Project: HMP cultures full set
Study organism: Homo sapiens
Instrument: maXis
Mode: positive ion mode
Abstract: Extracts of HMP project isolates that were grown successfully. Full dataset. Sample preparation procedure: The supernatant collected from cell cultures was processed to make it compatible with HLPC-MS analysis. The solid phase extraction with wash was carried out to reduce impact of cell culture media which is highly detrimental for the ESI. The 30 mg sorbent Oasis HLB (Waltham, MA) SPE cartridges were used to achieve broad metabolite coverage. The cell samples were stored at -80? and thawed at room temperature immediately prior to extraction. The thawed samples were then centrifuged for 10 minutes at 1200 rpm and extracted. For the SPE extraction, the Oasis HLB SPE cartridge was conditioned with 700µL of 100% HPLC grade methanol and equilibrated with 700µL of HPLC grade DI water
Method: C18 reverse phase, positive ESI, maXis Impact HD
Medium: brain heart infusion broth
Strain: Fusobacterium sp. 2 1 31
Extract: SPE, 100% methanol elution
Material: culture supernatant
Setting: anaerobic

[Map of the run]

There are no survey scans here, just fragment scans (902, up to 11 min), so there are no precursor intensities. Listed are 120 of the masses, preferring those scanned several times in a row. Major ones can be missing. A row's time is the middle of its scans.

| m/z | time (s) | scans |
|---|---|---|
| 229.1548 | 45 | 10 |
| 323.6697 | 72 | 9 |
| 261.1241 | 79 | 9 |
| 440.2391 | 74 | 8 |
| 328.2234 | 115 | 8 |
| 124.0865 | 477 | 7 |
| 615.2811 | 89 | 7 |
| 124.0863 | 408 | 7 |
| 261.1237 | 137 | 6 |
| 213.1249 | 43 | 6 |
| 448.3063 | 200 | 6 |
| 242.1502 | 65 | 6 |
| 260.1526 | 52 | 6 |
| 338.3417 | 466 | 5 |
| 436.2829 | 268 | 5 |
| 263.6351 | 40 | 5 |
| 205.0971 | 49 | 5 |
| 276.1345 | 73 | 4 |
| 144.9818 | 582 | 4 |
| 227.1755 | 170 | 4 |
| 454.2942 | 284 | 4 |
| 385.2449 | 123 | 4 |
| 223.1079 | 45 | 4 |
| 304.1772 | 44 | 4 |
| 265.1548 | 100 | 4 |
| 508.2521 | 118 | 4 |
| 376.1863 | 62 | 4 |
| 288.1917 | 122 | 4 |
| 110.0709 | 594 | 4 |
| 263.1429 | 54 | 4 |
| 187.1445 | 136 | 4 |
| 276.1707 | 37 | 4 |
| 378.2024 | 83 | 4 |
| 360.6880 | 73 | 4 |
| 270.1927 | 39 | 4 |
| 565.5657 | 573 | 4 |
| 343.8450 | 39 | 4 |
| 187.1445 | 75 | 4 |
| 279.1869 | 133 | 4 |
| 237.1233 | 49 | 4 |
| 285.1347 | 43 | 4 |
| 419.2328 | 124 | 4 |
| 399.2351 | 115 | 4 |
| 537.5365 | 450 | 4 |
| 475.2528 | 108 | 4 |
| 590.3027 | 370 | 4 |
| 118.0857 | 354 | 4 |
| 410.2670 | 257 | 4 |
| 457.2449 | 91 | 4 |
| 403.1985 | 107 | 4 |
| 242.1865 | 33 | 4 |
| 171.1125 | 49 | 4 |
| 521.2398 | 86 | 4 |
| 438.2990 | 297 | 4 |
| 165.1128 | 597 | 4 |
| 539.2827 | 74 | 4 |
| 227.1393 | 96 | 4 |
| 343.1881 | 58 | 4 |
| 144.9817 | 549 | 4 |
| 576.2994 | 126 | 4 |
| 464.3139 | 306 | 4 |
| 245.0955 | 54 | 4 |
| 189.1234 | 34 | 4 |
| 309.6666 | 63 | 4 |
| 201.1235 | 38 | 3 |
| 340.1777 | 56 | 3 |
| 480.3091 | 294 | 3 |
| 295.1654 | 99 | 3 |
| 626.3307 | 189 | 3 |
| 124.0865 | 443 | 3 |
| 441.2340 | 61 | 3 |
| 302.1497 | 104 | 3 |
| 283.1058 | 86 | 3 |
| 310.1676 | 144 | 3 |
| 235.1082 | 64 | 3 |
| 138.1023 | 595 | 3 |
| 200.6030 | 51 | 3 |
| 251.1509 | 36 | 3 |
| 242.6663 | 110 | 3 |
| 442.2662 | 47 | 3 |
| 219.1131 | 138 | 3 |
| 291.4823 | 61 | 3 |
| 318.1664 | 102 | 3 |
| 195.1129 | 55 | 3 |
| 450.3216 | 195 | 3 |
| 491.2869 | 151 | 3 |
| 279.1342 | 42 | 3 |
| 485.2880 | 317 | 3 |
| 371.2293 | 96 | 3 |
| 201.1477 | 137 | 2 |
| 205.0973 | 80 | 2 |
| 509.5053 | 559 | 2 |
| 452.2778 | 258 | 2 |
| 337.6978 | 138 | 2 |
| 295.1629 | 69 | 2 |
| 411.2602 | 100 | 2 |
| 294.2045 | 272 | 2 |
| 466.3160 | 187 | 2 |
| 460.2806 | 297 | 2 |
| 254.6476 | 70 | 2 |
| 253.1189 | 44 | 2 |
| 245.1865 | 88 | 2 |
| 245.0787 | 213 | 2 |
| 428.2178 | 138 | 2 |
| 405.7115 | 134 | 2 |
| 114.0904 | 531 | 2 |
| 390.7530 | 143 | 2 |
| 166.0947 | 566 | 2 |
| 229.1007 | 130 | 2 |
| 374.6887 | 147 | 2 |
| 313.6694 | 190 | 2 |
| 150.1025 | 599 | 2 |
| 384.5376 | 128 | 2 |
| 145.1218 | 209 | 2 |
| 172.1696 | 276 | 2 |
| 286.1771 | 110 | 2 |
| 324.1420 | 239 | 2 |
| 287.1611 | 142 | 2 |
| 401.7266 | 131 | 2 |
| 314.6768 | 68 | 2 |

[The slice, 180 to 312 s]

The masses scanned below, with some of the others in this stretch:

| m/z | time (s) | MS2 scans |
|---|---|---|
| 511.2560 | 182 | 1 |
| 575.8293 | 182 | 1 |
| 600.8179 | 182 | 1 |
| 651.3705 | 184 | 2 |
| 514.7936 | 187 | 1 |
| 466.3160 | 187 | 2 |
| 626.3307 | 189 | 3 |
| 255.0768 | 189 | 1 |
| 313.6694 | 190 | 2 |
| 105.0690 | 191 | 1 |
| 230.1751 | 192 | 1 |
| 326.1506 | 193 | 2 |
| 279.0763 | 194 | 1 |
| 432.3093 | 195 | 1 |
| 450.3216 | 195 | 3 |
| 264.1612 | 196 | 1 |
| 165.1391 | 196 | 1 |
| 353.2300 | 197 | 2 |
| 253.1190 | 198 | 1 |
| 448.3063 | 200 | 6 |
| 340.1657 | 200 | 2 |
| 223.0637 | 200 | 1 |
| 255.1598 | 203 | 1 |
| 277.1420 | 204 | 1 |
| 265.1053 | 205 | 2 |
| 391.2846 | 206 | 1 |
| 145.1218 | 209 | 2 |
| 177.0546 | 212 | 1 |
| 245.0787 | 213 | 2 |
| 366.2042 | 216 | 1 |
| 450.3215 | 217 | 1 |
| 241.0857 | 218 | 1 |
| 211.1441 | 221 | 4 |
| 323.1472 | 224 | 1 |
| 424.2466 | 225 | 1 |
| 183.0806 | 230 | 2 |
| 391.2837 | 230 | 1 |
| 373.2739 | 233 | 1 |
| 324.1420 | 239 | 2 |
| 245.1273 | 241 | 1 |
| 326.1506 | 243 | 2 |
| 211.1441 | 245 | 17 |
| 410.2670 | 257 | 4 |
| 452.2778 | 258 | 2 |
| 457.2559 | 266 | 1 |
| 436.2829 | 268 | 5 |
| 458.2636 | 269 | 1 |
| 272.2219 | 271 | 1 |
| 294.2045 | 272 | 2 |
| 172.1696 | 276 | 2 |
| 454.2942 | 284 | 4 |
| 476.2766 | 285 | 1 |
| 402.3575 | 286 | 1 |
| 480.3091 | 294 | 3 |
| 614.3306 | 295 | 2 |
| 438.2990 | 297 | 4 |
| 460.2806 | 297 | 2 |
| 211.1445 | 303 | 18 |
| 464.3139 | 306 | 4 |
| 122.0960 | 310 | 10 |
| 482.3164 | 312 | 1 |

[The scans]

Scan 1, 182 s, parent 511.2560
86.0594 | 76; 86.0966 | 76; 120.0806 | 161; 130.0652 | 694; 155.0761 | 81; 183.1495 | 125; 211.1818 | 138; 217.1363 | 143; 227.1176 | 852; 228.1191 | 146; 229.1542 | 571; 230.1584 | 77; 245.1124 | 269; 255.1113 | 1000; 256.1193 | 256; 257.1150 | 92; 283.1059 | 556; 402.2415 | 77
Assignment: C27H35N4O6+; most likely C27H34N4O6 as [M+H]+. No structure assigned. A better scan would help confirm this.
Fragment ions:
m/z 86.0594 C4H8NO+
m/z 86.0966 C5H12N+
m/z 130.0652 C9H8N+
m/z 183.1495 C10H19N2O+
m/z 227.1176 C14H15N2O+
m/z 229.1542 C11H21N2O3+
m/z 245.1124 C10H17N2O5+
m/z 255.1113 C15H15N2O2+
m/z 256.1193 C15H16N2O2+•

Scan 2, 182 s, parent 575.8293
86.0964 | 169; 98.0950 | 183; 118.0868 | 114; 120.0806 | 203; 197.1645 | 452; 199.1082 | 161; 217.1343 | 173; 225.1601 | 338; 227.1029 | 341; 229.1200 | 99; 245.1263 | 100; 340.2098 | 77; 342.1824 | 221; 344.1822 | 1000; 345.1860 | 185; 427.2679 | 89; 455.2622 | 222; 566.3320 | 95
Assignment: Fragments with one fitting formula: 86.0964 C5H12N+.

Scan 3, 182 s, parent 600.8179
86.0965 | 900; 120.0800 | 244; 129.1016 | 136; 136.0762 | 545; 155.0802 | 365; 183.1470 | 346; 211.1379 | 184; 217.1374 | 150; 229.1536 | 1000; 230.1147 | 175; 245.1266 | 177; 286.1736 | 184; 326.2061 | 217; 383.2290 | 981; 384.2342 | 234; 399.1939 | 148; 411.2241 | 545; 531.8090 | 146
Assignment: Fragments with one fitting formula: 129.1016 C6H13N2O+, 86.0965 C5H12N+.

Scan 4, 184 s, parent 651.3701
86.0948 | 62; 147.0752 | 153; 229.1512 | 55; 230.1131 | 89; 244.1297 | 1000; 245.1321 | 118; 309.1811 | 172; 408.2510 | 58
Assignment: C31H51N6O9+; most likely C31H50N6O9 as [M+H]+. No structure assigned.
Fragment ions:
m/z 147.0752 C5H11N2O3+
m/z 230.1131 C9H16N3O4+

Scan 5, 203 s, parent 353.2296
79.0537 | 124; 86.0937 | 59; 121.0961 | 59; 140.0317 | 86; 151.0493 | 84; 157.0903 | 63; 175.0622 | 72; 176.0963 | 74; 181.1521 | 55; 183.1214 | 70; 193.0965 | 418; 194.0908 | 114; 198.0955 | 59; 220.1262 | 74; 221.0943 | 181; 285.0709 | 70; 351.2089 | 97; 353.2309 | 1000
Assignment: Fragments with one fitting formula: 79.0537 C6H7+.

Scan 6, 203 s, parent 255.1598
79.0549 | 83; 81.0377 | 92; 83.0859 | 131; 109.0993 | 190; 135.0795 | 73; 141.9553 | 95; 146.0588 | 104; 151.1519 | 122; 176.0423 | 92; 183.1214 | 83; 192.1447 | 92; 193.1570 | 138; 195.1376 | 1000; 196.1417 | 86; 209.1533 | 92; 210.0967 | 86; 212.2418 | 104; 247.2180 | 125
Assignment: Composition C14H23O4+; not identified further. A better scan would help confirm this.
Fragment ions:
m/z 79.0549 C6H7+ (loss of C8H16O4)
m/z 83.0859 C6H11+ (loss of C8H12O4)
m/z 135.0795 C9H11O+ (loss of C5H12O3)
m/z 195.1376 C12H19O2+ (loss of C2H4O2)
m/z 209.1533 C13H21O2+ (loss of CH2O2)

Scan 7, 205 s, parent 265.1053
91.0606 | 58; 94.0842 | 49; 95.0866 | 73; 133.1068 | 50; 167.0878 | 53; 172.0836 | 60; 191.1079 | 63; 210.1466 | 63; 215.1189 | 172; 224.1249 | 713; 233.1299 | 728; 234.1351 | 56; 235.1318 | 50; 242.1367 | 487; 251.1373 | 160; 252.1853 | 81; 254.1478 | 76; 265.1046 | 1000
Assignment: Unassigned.

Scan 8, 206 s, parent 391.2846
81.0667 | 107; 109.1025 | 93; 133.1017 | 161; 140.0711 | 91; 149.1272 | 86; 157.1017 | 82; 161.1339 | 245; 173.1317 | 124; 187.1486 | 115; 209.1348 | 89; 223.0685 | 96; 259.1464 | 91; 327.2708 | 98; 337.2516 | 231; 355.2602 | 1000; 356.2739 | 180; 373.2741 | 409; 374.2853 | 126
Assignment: C24H39O4+; most likely C24H38O4 as [M+H]+. No structure assigned.

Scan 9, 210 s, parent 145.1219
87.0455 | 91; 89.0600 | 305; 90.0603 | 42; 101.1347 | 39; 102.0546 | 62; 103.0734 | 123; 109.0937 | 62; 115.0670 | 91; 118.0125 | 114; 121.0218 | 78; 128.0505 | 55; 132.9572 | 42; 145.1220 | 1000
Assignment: Composition C8H17O2+; not identified further. A better scan would help confirm this.

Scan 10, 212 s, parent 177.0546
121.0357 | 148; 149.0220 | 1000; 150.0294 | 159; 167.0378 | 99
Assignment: Composition C10H9O3+; not identified further. A better scan would help confirm this.
Fragment ions:
m/z 149.0220 C8H5O3+ (loss of C2H4)
Possible structures for C10H10O4 [M+H-H2O]+ (probability):
0.32 Monoethyl phthalate, CCOC(=O)c1ccccc1C(=O)O
0.68 none of these

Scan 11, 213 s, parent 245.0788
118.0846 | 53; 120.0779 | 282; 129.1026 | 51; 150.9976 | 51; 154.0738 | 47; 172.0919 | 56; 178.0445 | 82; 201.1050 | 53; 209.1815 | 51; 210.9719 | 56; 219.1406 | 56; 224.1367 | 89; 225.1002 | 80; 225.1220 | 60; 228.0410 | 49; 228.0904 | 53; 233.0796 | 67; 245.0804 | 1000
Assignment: Not annotated.

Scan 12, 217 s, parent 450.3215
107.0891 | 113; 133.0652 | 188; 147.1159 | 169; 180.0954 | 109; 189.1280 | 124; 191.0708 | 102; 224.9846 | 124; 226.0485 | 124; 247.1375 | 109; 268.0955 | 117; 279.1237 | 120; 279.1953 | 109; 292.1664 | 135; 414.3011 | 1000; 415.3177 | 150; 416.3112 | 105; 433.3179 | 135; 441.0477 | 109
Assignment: Composition C26H44NO5+; not identified further.

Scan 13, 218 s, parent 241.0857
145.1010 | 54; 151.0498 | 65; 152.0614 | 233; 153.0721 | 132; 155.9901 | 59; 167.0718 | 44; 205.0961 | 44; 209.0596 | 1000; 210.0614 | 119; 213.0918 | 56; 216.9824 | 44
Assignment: C15H13O3+; most likely C15H12O3 as [M+H]+. No structure assigned. A better scan would help confirm this.
Fragment ions:
m/z 152.0614 C12H8+•
m/z 209.0596 C14H9O2+ (loss of CH4O)
Possible structures for C15H12O3 [M+H]+ (probability):
0.28 Methyl 2-benzoylbenzoate, COC(=O)c1ccccc1C(=O)c1ccccc1
0.72 none of these

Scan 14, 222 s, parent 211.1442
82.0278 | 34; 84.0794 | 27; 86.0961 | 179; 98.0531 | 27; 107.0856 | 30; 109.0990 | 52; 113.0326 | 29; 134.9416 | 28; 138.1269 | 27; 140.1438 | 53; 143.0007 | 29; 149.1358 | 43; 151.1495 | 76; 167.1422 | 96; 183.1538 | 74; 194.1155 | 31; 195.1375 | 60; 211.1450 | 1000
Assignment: Composition C11H19N2O2+; not identified further.

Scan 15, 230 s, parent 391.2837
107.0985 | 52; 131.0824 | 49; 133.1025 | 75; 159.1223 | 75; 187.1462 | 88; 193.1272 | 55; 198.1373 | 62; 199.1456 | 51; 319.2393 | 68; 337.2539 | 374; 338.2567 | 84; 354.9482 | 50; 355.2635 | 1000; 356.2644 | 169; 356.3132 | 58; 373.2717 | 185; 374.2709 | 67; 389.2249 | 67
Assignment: Composition C24H39O4+; not identified further. A better scan would help confirm this.

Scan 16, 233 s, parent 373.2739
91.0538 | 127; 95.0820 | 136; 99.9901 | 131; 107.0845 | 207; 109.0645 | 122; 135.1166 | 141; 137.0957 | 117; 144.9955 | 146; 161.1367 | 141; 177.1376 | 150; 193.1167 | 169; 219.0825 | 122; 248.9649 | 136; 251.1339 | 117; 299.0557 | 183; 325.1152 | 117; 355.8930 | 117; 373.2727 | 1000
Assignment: Composition C24H37O3+; not identified further. Some main peaks are unassigned, so the spectrum may be mixed.

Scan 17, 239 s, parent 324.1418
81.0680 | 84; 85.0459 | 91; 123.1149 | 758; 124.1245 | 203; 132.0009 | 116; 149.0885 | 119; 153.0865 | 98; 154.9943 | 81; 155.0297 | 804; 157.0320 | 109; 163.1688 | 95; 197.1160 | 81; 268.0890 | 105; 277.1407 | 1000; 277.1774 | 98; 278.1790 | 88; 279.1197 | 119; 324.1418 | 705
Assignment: Composition C14H23NNaO6+; not identified further. A better scan would help confirm this.

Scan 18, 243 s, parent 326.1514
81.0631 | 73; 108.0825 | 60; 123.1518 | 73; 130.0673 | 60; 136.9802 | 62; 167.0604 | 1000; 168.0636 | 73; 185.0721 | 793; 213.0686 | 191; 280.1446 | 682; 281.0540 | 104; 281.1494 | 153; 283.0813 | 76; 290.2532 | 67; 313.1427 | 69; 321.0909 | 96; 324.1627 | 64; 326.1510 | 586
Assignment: Neutral losses: CH2O2 to 280.1446. Fragments with one fitting formula: 167.0604 C11H7N2+.

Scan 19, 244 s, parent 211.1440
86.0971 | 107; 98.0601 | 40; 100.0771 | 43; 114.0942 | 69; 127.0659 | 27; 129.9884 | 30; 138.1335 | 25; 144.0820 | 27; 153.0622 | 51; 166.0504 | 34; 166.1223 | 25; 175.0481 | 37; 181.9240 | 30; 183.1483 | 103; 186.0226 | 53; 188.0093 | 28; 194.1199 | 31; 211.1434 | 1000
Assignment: [M+H]+ of C11H18N2O2; a weak lead is Cyclo(proline-leucine), CC(C)CC1NC(=O)C2CCCN2C1=O or something close to it.

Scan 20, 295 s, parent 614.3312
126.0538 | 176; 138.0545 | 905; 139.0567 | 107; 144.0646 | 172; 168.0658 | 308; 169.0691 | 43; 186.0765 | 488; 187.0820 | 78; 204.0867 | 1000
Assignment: Fragments with one fitting formula: 144.0646 C6H10NO3+, 138.0545 C7H8NO2+.

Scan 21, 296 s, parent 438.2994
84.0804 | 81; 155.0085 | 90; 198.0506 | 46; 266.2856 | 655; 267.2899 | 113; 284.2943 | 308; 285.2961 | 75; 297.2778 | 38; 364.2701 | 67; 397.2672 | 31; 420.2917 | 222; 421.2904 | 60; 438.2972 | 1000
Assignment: Composition C21H45NO6P+; not identified further. A better scan would help confirm this.

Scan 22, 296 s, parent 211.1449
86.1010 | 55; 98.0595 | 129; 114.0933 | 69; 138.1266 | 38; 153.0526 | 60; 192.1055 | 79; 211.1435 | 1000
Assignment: Composition C11H19N2O2+; not identified further. A better scan would help confirm this.

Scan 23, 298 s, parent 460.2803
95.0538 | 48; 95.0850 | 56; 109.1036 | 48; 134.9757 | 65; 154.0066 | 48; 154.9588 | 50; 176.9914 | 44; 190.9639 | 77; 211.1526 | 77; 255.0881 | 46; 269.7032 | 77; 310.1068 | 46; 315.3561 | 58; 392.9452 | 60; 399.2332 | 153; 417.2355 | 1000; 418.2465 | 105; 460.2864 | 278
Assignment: Tentatively the lipid LPE O-16:1 (C21H44NO6P, [M+Na]+).
Fragment ions:
m/z 95.0850 C7H11+
m/z 176.9914 C3H7NaO5P+
m/z 417.2355 C19H39NaO6P+ (loss of C2H5N)

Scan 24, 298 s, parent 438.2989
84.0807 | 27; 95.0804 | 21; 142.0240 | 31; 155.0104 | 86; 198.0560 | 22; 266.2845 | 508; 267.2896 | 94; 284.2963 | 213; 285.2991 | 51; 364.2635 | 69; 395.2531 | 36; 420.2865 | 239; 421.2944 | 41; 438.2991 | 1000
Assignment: Appears at about the same time as scan 23, and the two masses fit one molecule, C21H44NO6P, as [M+Na]+ there and [M+H]+ here. The ion is then C21H45NO6P+.
Fragment ions:
m/z 84.0807 C5H10N+
m/z 155.0104 C3H8O5P+
m/z 266.2845 C18H36N+ (loss of C3H9O6P)
m/z 420.2865 C21H43NO5P+ (loss of H2O)
m/z 438.2991 precursor

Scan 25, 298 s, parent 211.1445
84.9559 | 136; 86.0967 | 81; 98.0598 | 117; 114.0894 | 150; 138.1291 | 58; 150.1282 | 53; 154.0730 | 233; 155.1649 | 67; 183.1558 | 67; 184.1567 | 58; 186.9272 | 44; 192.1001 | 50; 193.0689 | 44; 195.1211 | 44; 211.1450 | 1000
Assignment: Likely Cyclo(proline-leucine), CC(C)CC1NC(=O)C2CCCN2C1=O or a close isomer (C11H18N2O2, [M+H]+).

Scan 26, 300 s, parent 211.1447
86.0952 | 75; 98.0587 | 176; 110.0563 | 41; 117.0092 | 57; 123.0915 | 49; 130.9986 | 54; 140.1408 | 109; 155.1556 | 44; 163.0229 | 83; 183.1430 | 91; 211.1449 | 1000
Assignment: Composition C11H19N2O2+; not identified further. A better scan would help confirm this.

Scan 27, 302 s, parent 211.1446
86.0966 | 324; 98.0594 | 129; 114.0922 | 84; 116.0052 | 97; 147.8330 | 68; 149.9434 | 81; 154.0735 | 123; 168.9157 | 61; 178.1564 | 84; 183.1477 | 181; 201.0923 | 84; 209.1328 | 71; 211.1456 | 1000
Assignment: Fragments with one fitting formula: 98.0594 C5H8NO+, 86.0966 C5H12N+.

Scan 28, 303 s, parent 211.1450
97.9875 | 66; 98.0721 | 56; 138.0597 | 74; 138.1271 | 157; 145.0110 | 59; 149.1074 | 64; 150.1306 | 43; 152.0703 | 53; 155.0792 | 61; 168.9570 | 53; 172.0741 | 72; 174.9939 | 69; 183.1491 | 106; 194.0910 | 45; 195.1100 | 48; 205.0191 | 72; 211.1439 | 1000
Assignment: Composition C11H19N2O2+; not identified further. A better scan would help confirm this.

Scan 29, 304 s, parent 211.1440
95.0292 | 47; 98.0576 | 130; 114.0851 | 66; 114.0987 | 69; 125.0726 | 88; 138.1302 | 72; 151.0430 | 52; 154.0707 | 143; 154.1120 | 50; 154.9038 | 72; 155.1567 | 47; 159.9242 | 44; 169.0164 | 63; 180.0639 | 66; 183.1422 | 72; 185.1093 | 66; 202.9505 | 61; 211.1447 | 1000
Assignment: Composition C11H19N2O2+; not identified further. A better scan would help confirm this.

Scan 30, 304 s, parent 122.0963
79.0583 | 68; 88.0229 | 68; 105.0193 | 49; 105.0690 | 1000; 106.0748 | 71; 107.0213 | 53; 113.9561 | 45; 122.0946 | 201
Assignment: Composition C8H12N+; not identified further. A better scan would help confirm this.
Fragment ions:
m/z 105.0690 C8H9+ (loss of NH3)

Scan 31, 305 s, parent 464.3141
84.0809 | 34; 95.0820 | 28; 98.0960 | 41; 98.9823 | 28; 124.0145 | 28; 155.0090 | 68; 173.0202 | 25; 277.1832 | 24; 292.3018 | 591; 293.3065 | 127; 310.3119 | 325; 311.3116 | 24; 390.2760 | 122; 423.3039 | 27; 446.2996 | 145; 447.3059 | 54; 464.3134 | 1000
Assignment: Best ion formula, uncertain: C23H47NO6P+. A better scan would help confirm this.

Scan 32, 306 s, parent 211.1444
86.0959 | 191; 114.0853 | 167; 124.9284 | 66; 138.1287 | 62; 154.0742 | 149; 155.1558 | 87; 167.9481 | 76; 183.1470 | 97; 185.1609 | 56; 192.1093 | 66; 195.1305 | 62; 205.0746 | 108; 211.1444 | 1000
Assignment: C11H19N2O2+; most likely C11H18N2O2 as [M+H]+. No structure assigned.

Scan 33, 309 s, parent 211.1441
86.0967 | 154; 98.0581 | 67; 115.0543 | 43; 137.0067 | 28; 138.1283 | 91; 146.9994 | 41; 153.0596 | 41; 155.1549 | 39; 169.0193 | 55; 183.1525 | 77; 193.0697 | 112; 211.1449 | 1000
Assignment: [M+H]+ of C11H18N2O2; a weak lead is Cyclo(proline-leucine), CC(C)CC1NC(=O)C2CCCN2C1=O or something close to it.

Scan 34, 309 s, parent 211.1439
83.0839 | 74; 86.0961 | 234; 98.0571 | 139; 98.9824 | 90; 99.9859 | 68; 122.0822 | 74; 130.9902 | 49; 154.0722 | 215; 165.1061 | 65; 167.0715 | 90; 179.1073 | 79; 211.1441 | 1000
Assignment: C11H19N2O2+; most likely C11H18N2O2 as [M+H]+. No structure assigned.

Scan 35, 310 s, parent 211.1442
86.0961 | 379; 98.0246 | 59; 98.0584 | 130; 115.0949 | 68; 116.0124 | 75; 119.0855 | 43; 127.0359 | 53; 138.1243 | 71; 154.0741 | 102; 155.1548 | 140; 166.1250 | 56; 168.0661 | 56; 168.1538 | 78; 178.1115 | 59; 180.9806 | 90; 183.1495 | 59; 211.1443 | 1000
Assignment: Composition C11H19N2O2+; not identified further.

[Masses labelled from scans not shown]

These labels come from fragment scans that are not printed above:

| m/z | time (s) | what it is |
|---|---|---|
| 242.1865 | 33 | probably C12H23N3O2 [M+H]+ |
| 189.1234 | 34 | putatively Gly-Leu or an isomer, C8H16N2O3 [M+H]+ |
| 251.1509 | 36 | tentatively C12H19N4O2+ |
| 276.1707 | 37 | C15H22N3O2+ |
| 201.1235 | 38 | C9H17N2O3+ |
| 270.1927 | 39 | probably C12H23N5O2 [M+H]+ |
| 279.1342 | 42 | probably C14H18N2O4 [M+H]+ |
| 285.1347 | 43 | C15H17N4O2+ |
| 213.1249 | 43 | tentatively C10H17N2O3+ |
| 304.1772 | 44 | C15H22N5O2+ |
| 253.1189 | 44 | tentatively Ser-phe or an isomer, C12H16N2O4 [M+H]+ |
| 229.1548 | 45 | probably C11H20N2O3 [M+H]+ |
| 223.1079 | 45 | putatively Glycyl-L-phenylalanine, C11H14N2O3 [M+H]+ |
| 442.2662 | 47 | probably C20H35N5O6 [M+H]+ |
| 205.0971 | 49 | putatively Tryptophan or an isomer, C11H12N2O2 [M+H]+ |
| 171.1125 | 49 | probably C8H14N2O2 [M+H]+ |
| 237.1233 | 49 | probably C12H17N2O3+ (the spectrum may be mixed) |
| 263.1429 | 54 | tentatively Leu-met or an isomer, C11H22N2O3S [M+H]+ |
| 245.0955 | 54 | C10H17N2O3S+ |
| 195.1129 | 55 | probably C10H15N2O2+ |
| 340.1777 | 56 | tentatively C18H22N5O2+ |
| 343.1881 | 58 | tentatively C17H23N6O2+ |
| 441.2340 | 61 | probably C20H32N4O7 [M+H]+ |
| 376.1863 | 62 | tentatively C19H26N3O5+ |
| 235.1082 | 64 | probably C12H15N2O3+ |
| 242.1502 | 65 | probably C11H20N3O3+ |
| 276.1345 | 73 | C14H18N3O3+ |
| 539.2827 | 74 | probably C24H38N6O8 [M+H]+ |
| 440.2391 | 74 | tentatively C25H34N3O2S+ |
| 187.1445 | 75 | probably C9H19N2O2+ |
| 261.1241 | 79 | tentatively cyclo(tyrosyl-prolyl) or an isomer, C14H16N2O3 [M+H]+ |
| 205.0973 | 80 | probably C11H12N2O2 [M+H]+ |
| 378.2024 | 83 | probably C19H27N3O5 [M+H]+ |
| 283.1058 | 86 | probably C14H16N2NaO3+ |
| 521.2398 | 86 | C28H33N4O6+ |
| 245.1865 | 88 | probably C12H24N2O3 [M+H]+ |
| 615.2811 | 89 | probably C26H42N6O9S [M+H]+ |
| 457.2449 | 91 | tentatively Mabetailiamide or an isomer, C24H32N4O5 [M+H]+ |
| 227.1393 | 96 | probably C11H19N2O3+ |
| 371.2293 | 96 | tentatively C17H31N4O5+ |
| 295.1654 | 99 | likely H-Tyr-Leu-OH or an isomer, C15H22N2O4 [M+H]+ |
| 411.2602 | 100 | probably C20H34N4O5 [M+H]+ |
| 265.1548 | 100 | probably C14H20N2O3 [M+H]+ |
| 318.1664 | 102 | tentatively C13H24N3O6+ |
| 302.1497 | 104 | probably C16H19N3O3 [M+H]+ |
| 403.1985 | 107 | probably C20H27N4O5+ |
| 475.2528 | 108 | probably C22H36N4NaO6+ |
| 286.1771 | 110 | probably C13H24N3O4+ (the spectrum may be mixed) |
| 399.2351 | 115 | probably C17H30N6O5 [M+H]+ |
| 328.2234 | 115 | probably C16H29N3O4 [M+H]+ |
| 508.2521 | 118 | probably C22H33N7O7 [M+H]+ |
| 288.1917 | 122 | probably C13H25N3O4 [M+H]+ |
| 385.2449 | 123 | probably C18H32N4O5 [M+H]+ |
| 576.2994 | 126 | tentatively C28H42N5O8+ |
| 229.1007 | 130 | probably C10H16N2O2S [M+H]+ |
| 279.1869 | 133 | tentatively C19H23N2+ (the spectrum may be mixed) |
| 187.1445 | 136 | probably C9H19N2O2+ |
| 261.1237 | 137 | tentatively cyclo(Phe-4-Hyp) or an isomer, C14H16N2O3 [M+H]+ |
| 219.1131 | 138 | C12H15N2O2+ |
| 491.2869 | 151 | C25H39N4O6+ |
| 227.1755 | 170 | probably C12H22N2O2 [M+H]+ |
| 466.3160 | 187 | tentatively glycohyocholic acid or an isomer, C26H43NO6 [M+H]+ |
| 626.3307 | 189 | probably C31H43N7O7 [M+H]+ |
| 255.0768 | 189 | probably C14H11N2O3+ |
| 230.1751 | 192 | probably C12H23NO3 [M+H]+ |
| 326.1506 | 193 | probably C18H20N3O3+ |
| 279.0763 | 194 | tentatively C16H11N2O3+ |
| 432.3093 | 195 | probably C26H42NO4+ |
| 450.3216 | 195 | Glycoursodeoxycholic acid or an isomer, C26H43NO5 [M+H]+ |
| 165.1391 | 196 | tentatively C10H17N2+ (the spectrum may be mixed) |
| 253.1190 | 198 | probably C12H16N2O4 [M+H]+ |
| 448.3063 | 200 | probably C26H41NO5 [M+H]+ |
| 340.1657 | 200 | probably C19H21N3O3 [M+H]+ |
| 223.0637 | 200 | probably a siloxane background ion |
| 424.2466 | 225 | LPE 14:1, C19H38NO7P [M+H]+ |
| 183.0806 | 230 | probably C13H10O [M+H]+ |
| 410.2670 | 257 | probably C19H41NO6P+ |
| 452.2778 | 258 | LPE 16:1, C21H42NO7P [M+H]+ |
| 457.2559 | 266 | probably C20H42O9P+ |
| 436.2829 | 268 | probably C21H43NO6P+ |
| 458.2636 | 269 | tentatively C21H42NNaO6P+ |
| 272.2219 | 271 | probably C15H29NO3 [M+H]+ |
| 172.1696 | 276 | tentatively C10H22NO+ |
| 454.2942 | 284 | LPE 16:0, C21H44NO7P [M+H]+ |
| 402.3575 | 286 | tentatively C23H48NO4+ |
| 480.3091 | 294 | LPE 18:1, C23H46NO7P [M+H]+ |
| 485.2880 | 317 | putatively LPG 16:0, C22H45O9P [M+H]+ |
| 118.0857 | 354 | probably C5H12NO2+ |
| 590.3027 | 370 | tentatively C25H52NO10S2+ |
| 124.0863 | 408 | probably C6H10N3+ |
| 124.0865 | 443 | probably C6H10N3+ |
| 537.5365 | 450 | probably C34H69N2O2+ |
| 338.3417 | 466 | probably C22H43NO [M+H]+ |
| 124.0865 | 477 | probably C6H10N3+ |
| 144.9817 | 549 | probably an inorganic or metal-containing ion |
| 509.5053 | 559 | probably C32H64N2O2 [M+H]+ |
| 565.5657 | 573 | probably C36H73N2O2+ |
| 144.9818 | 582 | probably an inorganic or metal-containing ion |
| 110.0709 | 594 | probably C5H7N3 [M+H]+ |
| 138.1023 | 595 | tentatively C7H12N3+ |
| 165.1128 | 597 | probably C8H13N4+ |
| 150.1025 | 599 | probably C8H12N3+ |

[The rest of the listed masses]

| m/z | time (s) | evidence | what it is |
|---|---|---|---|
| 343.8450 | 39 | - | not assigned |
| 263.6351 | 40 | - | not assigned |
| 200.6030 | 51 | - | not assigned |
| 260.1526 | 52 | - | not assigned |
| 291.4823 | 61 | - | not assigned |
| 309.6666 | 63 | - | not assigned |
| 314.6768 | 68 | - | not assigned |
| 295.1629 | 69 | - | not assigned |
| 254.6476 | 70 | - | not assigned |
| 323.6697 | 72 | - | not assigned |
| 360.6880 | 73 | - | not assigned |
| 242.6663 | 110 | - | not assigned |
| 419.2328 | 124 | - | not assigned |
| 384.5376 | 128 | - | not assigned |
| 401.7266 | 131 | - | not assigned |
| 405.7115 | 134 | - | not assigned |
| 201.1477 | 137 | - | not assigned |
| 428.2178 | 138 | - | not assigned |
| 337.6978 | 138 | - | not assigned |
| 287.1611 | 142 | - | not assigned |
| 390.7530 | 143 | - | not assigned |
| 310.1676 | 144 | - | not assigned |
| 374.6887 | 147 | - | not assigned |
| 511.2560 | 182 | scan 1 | probably C27H34N4O6 [M+H]+ |
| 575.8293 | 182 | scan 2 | not assigned |
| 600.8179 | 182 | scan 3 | not assigned |
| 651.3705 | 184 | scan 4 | probably C31H50N6O9 [M+H]+ |
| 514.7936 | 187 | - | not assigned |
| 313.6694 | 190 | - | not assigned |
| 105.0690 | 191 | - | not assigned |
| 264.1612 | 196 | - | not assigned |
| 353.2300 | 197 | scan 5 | not assigned |
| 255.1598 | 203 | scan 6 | probably C14H23O4+ |
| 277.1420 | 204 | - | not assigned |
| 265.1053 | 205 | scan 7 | not assigned |
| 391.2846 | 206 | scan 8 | probably C24H38O4 [M+H]+ |
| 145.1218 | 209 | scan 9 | probably C8H17O2+ |
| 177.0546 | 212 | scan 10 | probably C10H9O3+ |
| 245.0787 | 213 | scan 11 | not assigned |
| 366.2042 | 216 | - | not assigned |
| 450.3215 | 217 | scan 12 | probably C26H44NO5+ |
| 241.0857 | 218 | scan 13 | probably C15H12O3 [M+H]+ |
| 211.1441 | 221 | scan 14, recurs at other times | probably C11H19N2O2+ (perhaps background, or a peak's tail) |
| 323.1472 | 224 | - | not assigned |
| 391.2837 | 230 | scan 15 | probably C24H39O4+ |
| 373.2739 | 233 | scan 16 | probably C24H37O3+ (the spectrum may be mixed) |
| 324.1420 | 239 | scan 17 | probably C14H23NNaO6+ |
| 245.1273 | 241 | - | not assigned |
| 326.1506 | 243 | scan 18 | not assigned |
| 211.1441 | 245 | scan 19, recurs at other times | tentatively Cyclo(proline-leucine) or an isomer, C11H18N2O2 [M+H]+ (perhaps background, or a peak's tail) |
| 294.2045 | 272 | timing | probably [M+Na]+ of the molecule that gives 272.2219 (C15H29NO3) |
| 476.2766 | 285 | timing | probably [M+Na]+ of the molecule that gives 454.2942 (LPE 16:0) |
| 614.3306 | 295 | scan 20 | not assigned |
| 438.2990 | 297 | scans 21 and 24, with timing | probably [M+H]+ of the molecule that gives 460.2806 (tentatively LPE O-16:1) |
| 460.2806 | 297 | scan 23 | tentatively LPE O-16:1, C21H44NO6P [M+Na]+ |
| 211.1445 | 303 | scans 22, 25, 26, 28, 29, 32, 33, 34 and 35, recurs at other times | likely Cyclo(proline-leucine) or an isomer, C11H18N2O2 [M+H]+ (perhaps background, or a peak's tail) |
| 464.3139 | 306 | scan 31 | tentatively C23H47NO6P+ |
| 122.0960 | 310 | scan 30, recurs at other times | probably C8H12N+ (perhaps background, or a peak's tail) |
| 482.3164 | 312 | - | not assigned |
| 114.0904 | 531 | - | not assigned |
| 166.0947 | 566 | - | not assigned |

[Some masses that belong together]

- At 271 s, 2 masses probably come from one molecule, C15H29NO3: 272.2219 [M+H]+ and 294.2045 [M+Na]+.
- At 284 s, 2 masses probably come from one molecule, LPE 16:0 (C21H44NO7P): 454.2942 [M+H]+ and 476.2766 [M+Na]+.
- At 297 s, 2 masses probably come from one molecule, tentatively LPE O-16:1 (C21H44NO6P): 460.2806 [M+Na]+ and 438.2990 [M+H]+.